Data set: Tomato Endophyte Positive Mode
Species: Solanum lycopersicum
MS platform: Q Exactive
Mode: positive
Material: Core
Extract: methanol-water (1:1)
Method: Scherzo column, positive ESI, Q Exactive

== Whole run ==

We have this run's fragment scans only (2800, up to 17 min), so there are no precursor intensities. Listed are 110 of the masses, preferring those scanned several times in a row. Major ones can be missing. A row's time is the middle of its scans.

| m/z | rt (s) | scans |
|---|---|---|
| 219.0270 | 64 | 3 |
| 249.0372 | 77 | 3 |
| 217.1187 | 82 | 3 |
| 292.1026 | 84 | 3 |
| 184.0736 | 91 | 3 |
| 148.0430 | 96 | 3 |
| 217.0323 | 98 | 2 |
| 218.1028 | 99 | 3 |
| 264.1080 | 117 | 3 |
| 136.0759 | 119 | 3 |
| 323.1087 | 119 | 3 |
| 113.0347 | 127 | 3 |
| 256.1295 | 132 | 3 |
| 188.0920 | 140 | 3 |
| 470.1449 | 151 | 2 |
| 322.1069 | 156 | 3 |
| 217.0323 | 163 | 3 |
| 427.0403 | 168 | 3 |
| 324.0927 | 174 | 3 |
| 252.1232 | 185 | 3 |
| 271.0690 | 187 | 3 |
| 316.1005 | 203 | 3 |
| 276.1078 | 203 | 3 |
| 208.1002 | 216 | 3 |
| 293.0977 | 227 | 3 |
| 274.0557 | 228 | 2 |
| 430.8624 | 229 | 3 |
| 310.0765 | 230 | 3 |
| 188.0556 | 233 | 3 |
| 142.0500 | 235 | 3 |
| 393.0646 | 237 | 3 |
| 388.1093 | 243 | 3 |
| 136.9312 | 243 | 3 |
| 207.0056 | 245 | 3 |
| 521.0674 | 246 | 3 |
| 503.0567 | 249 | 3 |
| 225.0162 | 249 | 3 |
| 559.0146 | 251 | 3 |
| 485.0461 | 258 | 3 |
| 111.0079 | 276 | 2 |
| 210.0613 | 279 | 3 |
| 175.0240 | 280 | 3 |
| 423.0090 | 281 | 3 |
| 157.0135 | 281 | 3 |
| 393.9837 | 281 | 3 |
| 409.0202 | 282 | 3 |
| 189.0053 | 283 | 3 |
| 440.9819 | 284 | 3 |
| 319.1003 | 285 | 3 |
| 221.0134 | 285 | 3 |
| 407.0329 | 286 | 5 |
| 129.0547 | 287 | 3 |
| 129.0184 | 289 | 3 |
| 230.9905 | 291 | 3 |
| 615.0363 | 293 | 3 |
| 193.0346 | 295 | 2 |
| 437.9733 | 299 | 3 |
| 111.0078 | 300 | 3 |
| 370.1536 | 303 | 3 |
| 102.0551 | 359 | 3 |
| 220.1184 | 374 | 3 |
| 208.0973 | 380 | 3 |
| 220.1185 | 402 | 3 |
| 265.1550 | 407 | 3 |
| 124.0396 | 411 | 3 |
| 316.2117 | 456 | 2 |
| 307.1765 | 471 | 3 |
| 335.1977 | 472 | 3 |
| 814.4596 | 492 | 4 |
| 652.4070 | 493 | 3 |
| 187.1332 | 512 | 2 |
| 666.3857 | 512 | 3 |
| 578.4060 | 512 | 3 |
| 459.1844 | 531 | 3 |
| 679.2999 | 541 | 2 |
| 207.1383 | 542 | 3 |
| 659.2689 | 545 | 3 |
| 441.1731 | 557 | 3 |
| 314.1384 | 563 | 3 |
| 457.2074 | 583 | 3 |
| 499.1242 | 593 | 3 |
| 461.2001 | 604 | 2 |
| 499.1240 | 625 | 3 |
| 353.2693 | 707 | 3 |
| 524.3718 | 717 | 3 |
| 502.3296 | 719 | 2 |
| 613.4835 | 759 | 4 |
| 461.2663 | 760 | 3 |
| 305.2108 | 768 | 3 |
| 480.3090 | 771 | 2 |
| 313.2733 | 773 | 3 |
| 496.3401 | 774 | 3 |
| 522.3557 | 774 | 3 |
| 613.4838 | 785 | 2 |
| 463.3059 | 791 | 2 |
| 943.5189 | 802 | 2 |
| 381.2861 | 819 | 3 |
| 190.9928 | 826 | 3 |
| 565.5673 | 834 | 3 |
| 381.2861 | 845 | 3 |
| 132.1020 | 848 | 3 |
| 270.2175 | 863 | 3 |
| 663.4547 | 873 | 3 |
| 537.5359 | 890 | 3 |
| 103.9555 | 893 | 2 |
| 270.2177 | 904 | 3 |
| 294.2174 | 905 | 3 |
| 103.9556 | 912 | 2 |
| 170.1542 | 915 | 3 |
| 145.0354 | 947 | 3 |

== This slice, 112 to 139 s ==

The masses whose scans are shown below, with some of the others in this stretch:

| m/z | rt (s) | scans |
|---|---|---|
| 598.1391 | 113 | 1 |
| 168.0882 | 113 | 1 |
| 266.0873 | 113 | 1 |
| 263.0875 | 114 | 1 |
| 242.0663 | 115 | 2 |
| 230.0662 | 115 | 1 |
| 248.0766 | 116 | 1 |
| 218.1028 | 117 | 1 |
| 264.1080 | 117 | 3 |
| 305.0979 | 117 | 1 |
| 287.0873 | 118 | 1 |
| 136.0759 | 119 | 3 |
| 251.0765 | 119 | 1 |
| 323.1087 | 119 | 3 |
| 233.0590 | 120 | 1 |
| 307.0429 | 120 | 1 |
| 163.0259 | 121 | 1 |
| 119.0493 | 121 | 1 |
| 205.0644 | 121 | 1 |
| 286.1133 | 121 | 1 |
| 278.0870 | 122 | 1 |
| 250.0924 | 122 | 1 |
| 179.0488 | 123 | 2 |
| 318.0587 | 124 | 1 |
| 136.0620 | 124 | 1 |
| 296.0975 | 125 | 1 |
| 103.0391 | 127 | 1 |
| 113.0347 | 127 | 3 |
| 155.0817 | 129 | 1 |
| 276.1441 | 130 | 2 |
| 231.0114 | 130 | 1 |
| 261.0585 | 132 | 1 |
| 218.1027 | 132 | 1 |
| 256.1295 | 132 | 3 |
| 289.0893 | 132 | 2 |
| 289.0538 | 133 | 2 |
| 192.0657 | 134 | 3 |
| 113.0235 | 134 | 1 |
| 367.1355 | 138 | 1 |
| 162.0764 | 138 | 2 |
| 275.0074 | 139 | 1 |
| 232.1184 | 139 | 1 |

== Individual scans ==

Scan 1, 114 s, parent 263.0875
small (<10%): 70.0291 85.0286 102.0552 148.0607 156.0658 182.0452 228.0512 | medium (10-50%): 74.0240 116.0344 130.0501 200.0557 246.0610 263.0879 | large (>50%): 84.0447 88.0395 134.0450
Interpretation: Tentatively Glutamylaspartate, NC(CCC(=O)NC(CC(=O)O)C(=O)O)C(=O)O (C9H14N2O7, [M+H]+). Likely class: Carboxylic acids and derivatives.
Assigned peaks: 74.0240 C2H4NO2+ | 84.0447 C4H6NO+ | 88.0395 C3H6NO2+ | 102.0552 C4H8NO2+ | 116.0344 C4H6NO3+ | 130.0501 C5H8NO3+ | 134.0450 C4H8NO4+ | 182.0452 C8H8NO4+ | 200.0557 C8H10NO5+ | 246.0610 C9H12NO7+ | 263.0879 C9H15N2O7+ (precursor)
Ranked candidates for C9H14N2O7 [M+H]+: 0.67 Glutamylaspartate, NC(CCC(=O)NC(CC(=O)O)C(=O)O)C(=O)O | 0.33 something else

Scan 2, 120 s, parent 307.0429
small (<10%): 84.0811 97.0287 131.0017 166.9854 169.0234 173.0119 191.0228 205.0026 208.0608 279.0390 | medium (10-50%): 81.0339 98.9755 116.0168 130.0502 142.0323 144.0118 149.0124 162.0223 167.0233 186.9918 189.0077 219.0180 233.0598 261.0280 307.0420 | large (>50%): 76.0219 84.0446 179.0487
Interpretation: Tentative composition C9H16KO9+. This ion alone may not settle the call. Much of the strong signal is not assigned to this ion.

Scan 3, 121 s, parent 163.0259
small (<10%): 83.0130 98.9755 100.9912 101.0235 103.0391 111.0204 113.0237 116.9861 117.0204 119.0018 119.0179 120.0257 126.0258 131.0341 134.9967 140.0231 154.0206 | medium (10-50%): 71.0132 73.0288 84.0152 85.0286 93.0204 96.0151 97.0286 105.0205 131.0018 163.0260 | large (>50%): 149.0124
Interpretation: Low-mass fragments fit 113.0237 C5H5O3+, 101.0235 C4H5O3+, 97.0286 C5H5O2+, 85.0286 C4H5O2+, 83.0130 C4H3O2+, 73.0288 C3H5O2+, 71.0132 C3H3O2+.

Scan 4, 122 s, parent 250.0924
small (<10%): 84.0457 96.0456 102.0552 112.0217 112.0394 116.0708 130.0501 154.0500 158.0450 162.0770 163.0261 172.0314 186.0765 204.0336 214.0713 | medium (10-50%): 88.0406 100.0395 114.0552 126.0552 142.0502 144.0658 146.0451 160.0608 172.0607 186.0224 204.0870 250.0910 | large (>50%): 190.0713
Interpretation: The ion is C9H16NO7+. Likely class: Carboxylic acids and derivatives.
Assigned peaks: 100.0395 C4H6NO2+ | 114.0552 C5H8NO2+ | 116.0708 C5H10NO2+ | 126.0552 C6H8NO2+ | 130.0501 C5H8NO3+ | 142.0502 C6H8NO3+ | 144.0658 C6H10NO3+ | 146.0451 C5H8NO4+ | 154.0500 C7H8NO3+ | 158.0450 C6H8NO4+ | 160.0608 C6H10NO4+ | 172.0607 C7H10NO4+ | 186.0765 C8H12NO4+ | 190.0713 C7H12NO5+ | 204.0870 C8H14NO5+ | 214.0713 C9H12NO5+ | 250.0910 C9H16NO7+ (precursor)

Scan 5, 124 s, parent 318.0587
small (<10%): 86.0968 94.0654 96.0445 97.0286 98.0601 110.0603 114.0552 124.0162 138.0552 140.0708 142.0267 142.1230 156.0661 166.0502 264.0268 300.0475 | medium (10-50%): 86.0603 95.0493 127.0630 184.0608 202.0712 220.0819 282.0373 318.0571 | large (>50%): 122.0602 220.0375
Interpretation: Neutral losses: 2 H2O to 282.0373, H3PO4 to 220.0819. Candidate ion formulas, none certain: C8H17NO10P+ 0.72; C13H13NNaO7+ 0.24. Assuming C8H17NO10P+: fragment formulas: 282.0373 C8H13NO8P+, 264.0268 C8H11NO7P+, 220.0819 C8H14NO6+, 220.0375 C7H11NO5P+, 166.0502 C8H8NO3+, 142.0267 C2H9NO4P+, 140.0708 C7H10NO2+, 138.0552 C7H8NO2+, 122.0602 C7H8NO+, 114.0552 C5H8NO2+, 110.0603 C6H8NO+, 97.0286 C5H5O2+, 95.0493 C6H7O+, 86.0603 C4H8NO+.

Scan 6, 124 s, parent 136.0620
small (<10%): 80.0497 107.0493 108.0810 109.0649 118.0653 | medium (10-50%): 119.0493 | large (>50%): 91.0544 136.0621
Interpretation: The ion is C5H6N5+.

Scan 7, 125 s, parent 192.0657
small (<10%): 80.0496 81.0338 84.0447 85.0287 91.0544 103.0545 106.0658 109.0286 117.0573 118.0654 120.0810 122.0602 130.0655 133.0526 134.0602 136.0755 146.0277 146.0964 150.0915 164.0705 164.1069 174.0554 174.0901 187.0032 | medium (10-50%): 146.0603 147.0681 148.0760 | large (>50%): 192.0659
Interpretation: The ion is C10H10NO3+.
Assigned peaks: 80.0496 C5H6N+ | 81.0338 C5H5O+ | 91.0544 C7H7+ | 106.0658 C7H8N+ | 109.0286 C6H5O2+ | 118.0654 C8H8N+ | 120.0810 C8H10N+ | 122.0602 C7H8NO+ | 130.0655 C9H8N+ | 133.0526 C8H7NO+• | 136.0755 C8H10NO+ | 146.0603 C9H8NO+ | 147.0681 C9H9NO+• | 148.0760 C9H10NO+ | 164.0705 C9H10NO2+ | 174.0554 C10H8NO2+ | 192.0659 C10H10NO3+ (precursor)

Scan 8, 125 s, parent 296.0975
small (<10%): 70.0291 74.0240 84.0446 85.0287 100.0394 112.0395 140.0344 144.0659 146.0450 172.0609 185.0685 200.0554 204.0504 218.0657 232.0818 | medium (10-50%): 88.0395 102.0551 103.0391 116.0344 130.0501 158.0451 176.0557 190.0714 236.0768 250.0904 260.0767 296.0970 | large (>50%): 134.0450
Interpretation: Ion C10H18NO9+, likely [M+H]+ of C10H17NO9; structure open.
Assigned peaks: 70.0291 C3H4NO+ | 74.0240 C2H4NO2+ | 84.0446 C4H6NO+ | 85.0287 C4H5O2+ | 88.0395 C3H6NO2+ | 100.0394 C4H6NO2+ | 102.0551 C4H8NO2+ | 103.0391 C4H7O3+ | 112.0395 C5H6NO2+ | 116.0344 C4H6NO3+ | 130.0501 C5H8NO3+ | 134.0450 C4H8NO4+ | 140.0344 C6H6NO3+ | 144.0659 C6H10NO3+ | 146.0450 C5H8NO4+ | 158.0451 C6H8NO4+ | 172.0609 C7H10NO4+ | 176.0557 C6H10NO5+ | 190.0714 C7H12NO5+ | 200.0554 C8H10NO5+ | 204.0504 C7H10NO6+ | 218.0657 C8H12NO6+ | 232.0818 C9H14NO6+ | 236.0768 C8H14NO7+ | 260.0767 C10H14NO7+ | 296.0970 C10H18NO9+ (precursor)
Ranked candidates for C10H17NO9 [M+H]+: 0.05 O=C(O)CC(NC1OC(CO)C(O)C(O)C1O)C(=O)O (in silico) | 0.05 O=C(O)CC(NC(CO)C(=O)C(O)C(O)CO)C(=O)O (in silico) | 0.04 O=C(O)CC(NCC1(O)OC(CO)C(O)C1O)C(=O)O | 0.86 something else

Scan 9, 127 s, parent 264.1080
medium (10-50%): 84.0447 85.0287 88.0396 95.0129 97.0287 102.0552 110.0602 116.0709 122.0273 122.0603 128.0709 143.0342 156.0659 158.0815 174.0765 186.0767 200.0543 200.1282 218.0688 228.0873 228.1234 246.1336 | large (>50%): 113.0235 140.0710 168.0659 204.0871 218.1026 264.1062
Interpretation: Neutral losses: 2 H2O to 228.0873, CH2O2 to 218.1026, C2H4O2 to 204.0871, C6H12O6 to 84.0447. Low-mass fragments fit 158.0815 C7H12NO3+, 156.0659 C7H10NO3+, 143.0342 C6H7O4+, 140.0710 C7H10NO2+, 128.0709 C6H10NO2+, 116.0709 C5H10NO2+, 113.0235 C5H5O3+, 110.0602 C6H8NO+, 102.0552 C4H8NO2+, 97.0287 C5H5O2+, 88.0396 C3H6NO2+, 85.0287 C4H5O2+, 84.0447 C4H6NO+. Commonly read as 84.0447 (glutamate or glutamine fragment), though other structures fit.

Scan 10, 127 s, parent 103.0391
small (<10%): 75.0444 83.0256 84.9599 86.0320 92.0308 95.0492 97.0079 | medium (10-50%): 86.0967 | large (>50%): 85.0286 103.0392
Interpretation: Neutral losses: H2O to 85.0286, CO to 75.0444. Low-mass fragments fit 85.0286 C4H5O2+, 75.0444 C3H7O2+.

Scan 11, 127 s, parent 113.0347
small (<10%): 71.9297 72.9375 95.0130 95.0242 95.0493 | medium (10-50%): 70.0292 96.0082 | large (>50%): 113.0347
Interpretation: Likely Uracil, O=c1cc[nH]c(=O)[nH]1 (C4H4N2O2, [M+H]+).
Assigned peaks: 70.0292 C3H4NO+ | 95.0242 C4H3N2O+ | 96.0082 C4H2NO2+ | 113.0347 C4H5N2O2+ (precursor)
Ranked candidates for C4H4N2O2 [M+H]+: 0.79 Uracil, O=c1cc[nH]c(=O)[nH]1 | 0.21 something else

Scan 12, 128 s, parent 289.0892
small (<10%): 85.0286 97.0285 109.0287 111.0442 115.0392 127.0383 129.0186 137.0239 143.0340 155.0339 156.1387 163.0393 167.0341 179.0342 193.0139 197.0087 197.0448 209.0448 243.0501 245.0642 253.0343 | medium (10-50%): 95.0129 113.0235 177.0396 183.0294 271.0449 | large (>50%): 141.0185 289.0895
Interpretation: Tentative composition C10H18NaO8+. A better scan would help confirm this.
Assigned peaks: 85.0286 C4H5O2+ | 95.0129 C5H3O2+ | 97.0285 C5H5O2+ | 109.0287 C6H5O2+ | 111.0442 C6H7O2+ | 113.0235 C5H5O3+ | 115.0392 C5H7O3+ | 127.0383 C6H7O3+ | 129.0186 C5H5O4+ | 137.0239 C7H5O3+ | 141.0185 C6H5O4+ | 143.0340 C6H7O4+ | 155.0339 C7H7O4+ | 163.0393 C9H7O3+ | 167.0341 C8H7O4+ | 177.0396 C6H9O6+ | 179.0342 C9H7O4+ | 183.0294 C8H7O5+ | 197.0448 C9H9O5+ | 245.0642 C8H14NaO7+ | 289.0895 C10H18NaO8+ (precursor)

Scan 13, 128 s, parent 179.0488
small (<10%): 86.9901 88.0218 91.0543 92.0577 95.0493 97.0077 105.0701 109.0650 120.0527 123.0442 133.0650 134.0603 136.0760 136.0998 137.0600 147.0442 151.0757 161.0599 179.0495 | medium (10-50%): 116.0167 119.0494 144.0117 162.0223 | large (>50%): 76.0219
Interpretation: Likely Cys-gly, NC(CS)C(=O)NCC(=O)O or a close isomer (C5H10N2O3S, [M+H]+). Likely class: Carboxylic acids and derivatives.
Assigned peaks: 76.0219 C2H6NS+ | 86.9901 C3H3OS+ | 116.0167 C4H6NOS+ | 144.0117 C5H6NO2S+ | 162.0223 C5H8NO3S+ | 179.0495 C5H11N2O3S+ (precursor)

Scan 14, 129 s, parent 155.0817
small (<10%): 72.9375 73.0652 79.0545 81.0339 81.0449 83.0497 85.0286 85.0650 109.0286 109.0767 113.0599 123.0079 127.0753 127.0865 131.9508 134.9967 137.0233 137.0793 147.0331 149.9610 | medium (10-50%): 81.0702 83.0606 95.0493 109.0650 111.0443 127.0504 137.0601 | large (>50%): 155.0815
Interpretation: Ion C7H11N2O2+, likely [M+H]+ of C7H10N2O2; structure open.
Assigned peaks: 73.0652 C4H9O+ | 79.0545 C6H7+ | 81.0339 C5H5O+ | 81.0449 C4H5N2+ | 81.0702 C6H9+ | 83.0497 C5H7O+ | 83.0606 C4H7N2+ | 85.0286 C4H5O2+ | 95.0493 C6H7O+ | 109.0286 C6H5O2+ | 109.0767 C6H9N2+ | 111.0443 C6H7O2+ | 113.0599 C6H9O2+ | 127.0504 C5H7N2O2+ | 127.0865 C6H11N2O+ | 155.0815 C7H11N2O2+ (precursor)

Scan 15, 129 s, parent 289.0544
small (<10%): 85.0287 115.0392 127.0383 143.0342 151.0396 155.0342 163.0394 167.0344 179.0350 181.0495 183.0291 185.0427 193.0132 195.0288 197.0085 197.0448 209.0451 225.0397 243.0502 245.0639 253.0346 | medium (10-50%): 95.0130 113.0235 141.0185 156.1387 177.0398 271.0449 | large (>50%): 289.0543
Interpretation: Ion C11H13O9+, likely [M+H]+ of C11H12O9; structure open.
Assigned peaks: 85.0287 C4H5O2+ | 95.0130 C5H3O2+ | 113.0235 C5H5O3+ | 115.0392 C5H7O3+ | 127.0383 C6H7O3+ | 141.0185 C6H5O4+ | 143.0342 C6H7O4+ | 151.0396 C8H7O3+ | 155.0342 C7H7O4+ | 163.0394 C9H7O3+ | 167.0344 C8H7O4+ | 177.0398 C6H9O6+ | 179.0350 C9H7O4+ | 181.0495 C9H9O4+ | 183.0291 C8H7O5+ | 193.0132 C9H5O5+ | 195.0288 C9H7O5+ | 197.0085 C8H5O6+ | 197.0448 C9H9O5+ | 209.0451 C10H9O5+ | 225.0397 C10H9O6+ | 243.0502 C10H11O7+ | 253.0346 C11H9O7+ | 271.0449 C11H11O8+ | 289.0543 C11H13O9+ (precursor)

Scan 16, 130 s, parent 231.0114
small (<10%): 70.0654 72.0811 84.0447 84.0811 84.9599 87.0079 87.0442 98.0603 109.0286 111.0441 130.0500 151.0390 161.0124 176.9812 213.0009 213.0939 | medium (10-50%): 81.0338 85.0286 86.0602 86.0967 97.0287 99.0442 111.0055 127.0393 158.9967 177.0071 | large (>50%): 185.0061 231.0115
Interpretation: Neutral losses: CH2O2 to 185.0061. Low-mass fragments fit 87.0079 C3H3O3+.

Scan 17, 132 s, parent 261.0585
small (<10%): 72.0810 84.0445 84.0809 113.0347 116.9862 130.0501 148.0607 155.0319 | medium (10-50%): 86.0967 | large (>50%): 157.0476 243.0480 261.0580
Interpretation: Neutral losses: H2O to 243.0480.

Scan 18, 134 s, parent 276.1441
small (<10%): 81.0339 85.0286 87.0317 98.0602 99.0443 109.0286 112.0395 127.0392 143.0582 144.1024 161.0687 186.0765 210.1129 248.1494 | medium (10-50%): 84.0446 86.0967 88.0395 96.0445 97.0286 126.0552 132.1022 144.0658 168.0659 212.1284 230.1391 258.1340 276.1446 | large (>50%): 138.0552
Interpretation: The ion is C12H22NO6+. Likely class: Carboxylic acids and derivatives.
Assigned peaks: 81.0339 C5H5O+ | 84.0446 C4H6NO+ | 85.0286 C4H5O2+ | 86.0967 C5H12N+ | 88.0395 C3H6NO2+ | 96.0445 C5H6NO+ | 97.0286 C5H5O2+ | 98.0602 C5H8NO+ | 99.0443 C5H7O2+ | 109.0286 C6H5O2+ | 112.0395 C5H6NO2+ | 126.0552 C6H8NO2+ | 127.0392 C6H7O3+ | 132.1022 C6H14NO2+ | 138.0552 C7H8NO2+ | 144.0658 C6H10NO3+ | 144.1024 C7H14NO2+ | 186.0765 C8H12NO4+ | 210.1129 C11H16NO3+ | 212.1284 C11H18NO3+ | 230.1391 C11H20NO4+ | 248.1494 C11H22NO5+ | 258.1340 C12H20NO5+ | 276.1446 C12H22NO6+ (precursor)
Ranked candidates for C12H23NO7 [M+H-H2O]+: 0.25 CC(C)CC(NC(C=O)C(O)C(O)C(O)CO)C(=O)O | 0.06 CC(C)CC(NCC(=O)C(O)C(O)C(O)CO)C(=O)O | 0.69 something else

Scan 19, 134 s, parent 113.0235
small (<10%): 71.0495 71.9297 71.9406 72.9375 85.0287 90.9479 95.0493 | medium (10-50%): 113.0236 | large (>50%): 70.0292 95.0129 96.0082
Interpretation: Tentatively 2-Furoic acid, O=C(O)c1ccco1 (C5H4O3, [M+H]+).

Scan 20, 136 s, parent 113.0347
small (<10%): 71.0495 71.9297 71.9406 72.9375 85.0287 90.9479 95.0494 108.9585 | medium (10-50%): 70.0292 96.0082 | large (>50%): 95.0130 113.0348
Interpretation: The ion is C4H5N2O2+.
Assigned peaks: 70.0292 C3H4NO+ | 96.0082 C4H2NO2+ | 113.0348 C4H5N2O2+ (precursor)

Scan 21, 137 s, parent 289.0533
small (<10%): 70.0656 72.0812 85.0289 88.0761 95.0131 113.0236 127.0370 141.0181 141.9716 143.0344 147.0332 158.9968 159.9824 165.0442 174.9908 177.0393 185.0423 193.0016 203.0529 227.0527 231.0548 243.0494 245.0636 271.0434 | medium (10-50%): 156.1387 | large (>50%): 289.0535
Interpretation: Ion C9H14NaO9+, likely [M+Na]+ of C9H14O9; structure open. A better scan would help confirm this.
Assigned peaks: 85.0289 C4H5O2+ | 95.0131 C5H3O2+ | 113.0236 C5H5O3+ | 127.0370 C4H8NaO3+ | 141.0181 C6H5O4+ | 143.0344 C6H7O4+ | 185.0423 C6H10NaO5+ | 203.0529 C6H12NaO6+ | 227.0527 C8H12NaO6+ | 245.0636 C8H14NaO7+ | 271.0434 C9H12NaO8+ | 289.0535 C9H14NaO9+ (precursor)
Ranked candidates for C9H14O9 [M+Na]+: 0.37 O=C(O)CC(=O)OCC1OC(O)C(O)C(O)C1O | 0.04 O=CC(O)C(O)C(O)C(O)COC(=O)CC(=O)O | 0.03 3-oxo-3-(2,3,4,5,6-pentahydroxycyclohexyl)oxypropanoic acid, O=C(O)CC(=O)OC1C(O)C(O)C(O)C(O)C1O | 0.56 something else

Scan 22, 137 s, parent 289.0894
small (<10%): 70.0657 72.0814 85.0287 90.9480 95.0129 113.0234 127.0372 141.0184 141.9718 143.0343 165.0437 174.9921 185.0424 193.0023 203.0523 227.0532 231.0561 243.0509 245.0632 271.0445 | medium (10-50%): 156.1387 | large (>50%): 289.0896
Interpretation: Tentative composition C10H18NaO8+. A better scan would help confirm this.
Assigned peaks: 85.0287 C4H5O2+ | 95.0129 C5H3O2+ | 113.0234 C5H5O3+ | 127.0372 C4H8NaO3+ | 141.0184 C6H5O4+ | 143.0343 C6H7O4+ | 185.0424 C6H10NaO5+ | 203.0523 C6H12NaO6+ | 227.0532 C8H12NaO6+ | 245.0632 C8H14NaO7+ | 289.0896 C10H18NaO8+ (precursor)

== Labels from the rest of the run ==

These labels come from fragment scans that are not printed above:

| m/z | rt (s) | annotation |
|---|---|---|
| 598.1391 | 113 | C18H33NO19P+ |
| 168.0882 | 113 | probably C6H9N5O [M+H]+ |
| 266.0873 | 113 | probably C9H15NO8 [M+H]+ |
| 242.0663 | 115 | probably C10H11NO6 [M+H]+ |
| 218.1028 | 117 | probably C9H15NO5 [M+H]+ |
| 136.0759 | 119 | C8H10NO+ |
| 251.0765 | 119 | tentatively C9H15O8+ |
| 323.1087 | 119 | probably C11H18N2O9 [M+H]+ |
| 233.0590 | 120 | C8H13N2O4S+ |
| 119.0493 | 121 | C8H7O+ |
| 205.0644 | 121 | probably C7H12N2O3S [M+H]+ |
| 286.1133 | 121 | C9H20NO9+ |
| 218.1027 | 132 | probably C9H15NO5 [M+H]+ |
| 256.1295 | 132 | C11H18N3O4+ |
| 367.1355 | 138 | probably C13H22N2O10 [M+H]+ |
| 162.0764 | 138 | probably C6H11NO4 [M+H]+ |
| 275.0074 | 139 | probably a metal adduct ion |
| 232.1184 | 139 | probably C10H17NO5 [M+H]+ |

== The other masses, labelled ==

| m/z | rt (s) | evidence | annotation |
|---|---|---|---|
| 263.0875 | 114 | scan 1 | tentatively Glutamylaspartate, C9H14N2O7 [M+H]+ |
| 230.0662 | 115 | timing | probably [M+H-2H2O]+ of the molecule that gives 266.0873 (C9H15NO8) |
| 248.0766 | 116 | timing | probably [M+H-H2O]+ of the molecule that gives 266.0873 (C9H15NO8) |
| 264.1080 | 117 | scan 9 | unknown |
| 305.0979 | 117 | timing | probably [M+H-H2O]+ of the molecule that gives 323.1087 (C11H18N2O9) |
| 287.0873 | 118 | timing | probably [M+H-2H2O]+ of the molecule that gives 323.1087 (C11H18N2O9) |
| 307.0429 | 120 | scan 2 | tentatively C9H16KO9+ (the spectrum may be mixed) |
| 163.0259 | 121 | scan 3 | unknown |
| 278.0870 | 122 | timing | probably [M+H-H2O]+ of the molecule that gives 296.0975 (C10H17NO9) |
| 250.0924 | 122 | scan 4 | C9H16NO7+ |
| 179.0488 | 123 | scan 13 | likely Cys-gly or an isomer, C5H10N2O3S [M+H]+ |
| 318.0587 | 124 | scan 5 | unknown |
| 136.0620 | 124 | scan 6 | probably C5H6N5+ |
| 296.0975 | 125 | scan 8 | probably C10H17NO9 [M+H]+ |
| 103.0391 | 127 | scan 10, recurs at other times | unknown (perhaps background, or a peak's tail) |
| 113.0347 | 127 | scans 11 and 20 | likely Uracil, C4H4N2O2 [M+H]+ |
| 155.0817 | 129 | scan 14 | probably C7H10N2O2 [M+H]+ |
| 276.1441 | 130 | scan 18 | C12H22NO6+ |
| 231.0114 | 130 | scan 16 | unknown |
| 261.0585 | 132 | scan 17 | unknown |
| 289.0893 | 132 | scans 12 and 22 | tentatively C10H18NaO8+ |
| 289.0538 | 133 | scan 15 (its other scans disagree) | probably C11H12O9 [M+H]+ |
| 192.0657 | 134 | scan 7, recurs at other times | C10H10NO3+ (perhaps background, or a peak's tail) |
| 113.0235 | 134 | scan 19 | tentatively 2-Furoic acid, C5H4O3 [M+H]+ |

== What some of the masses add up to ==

- At 113 s, 3 masses probably come from one molecule, C9H15NO8: 266.0873 [M+H]+, 248.0766 [M+H-H2O]+ and 230.0662 [M+H-2H2O]+.
- At 119 s, 3 masses probably come from one molecule, C11H18N2O9: 323.1087 [M+H]+, 305.0979 [M+H-H2O]+ and 287.0873 [M+H-2H2O]+.
- At 125 s, 2 masses probably come from one molecule, C10H17NO9: 296.0975 [M+H]+ and 278.0870 [M+H-H2O]+.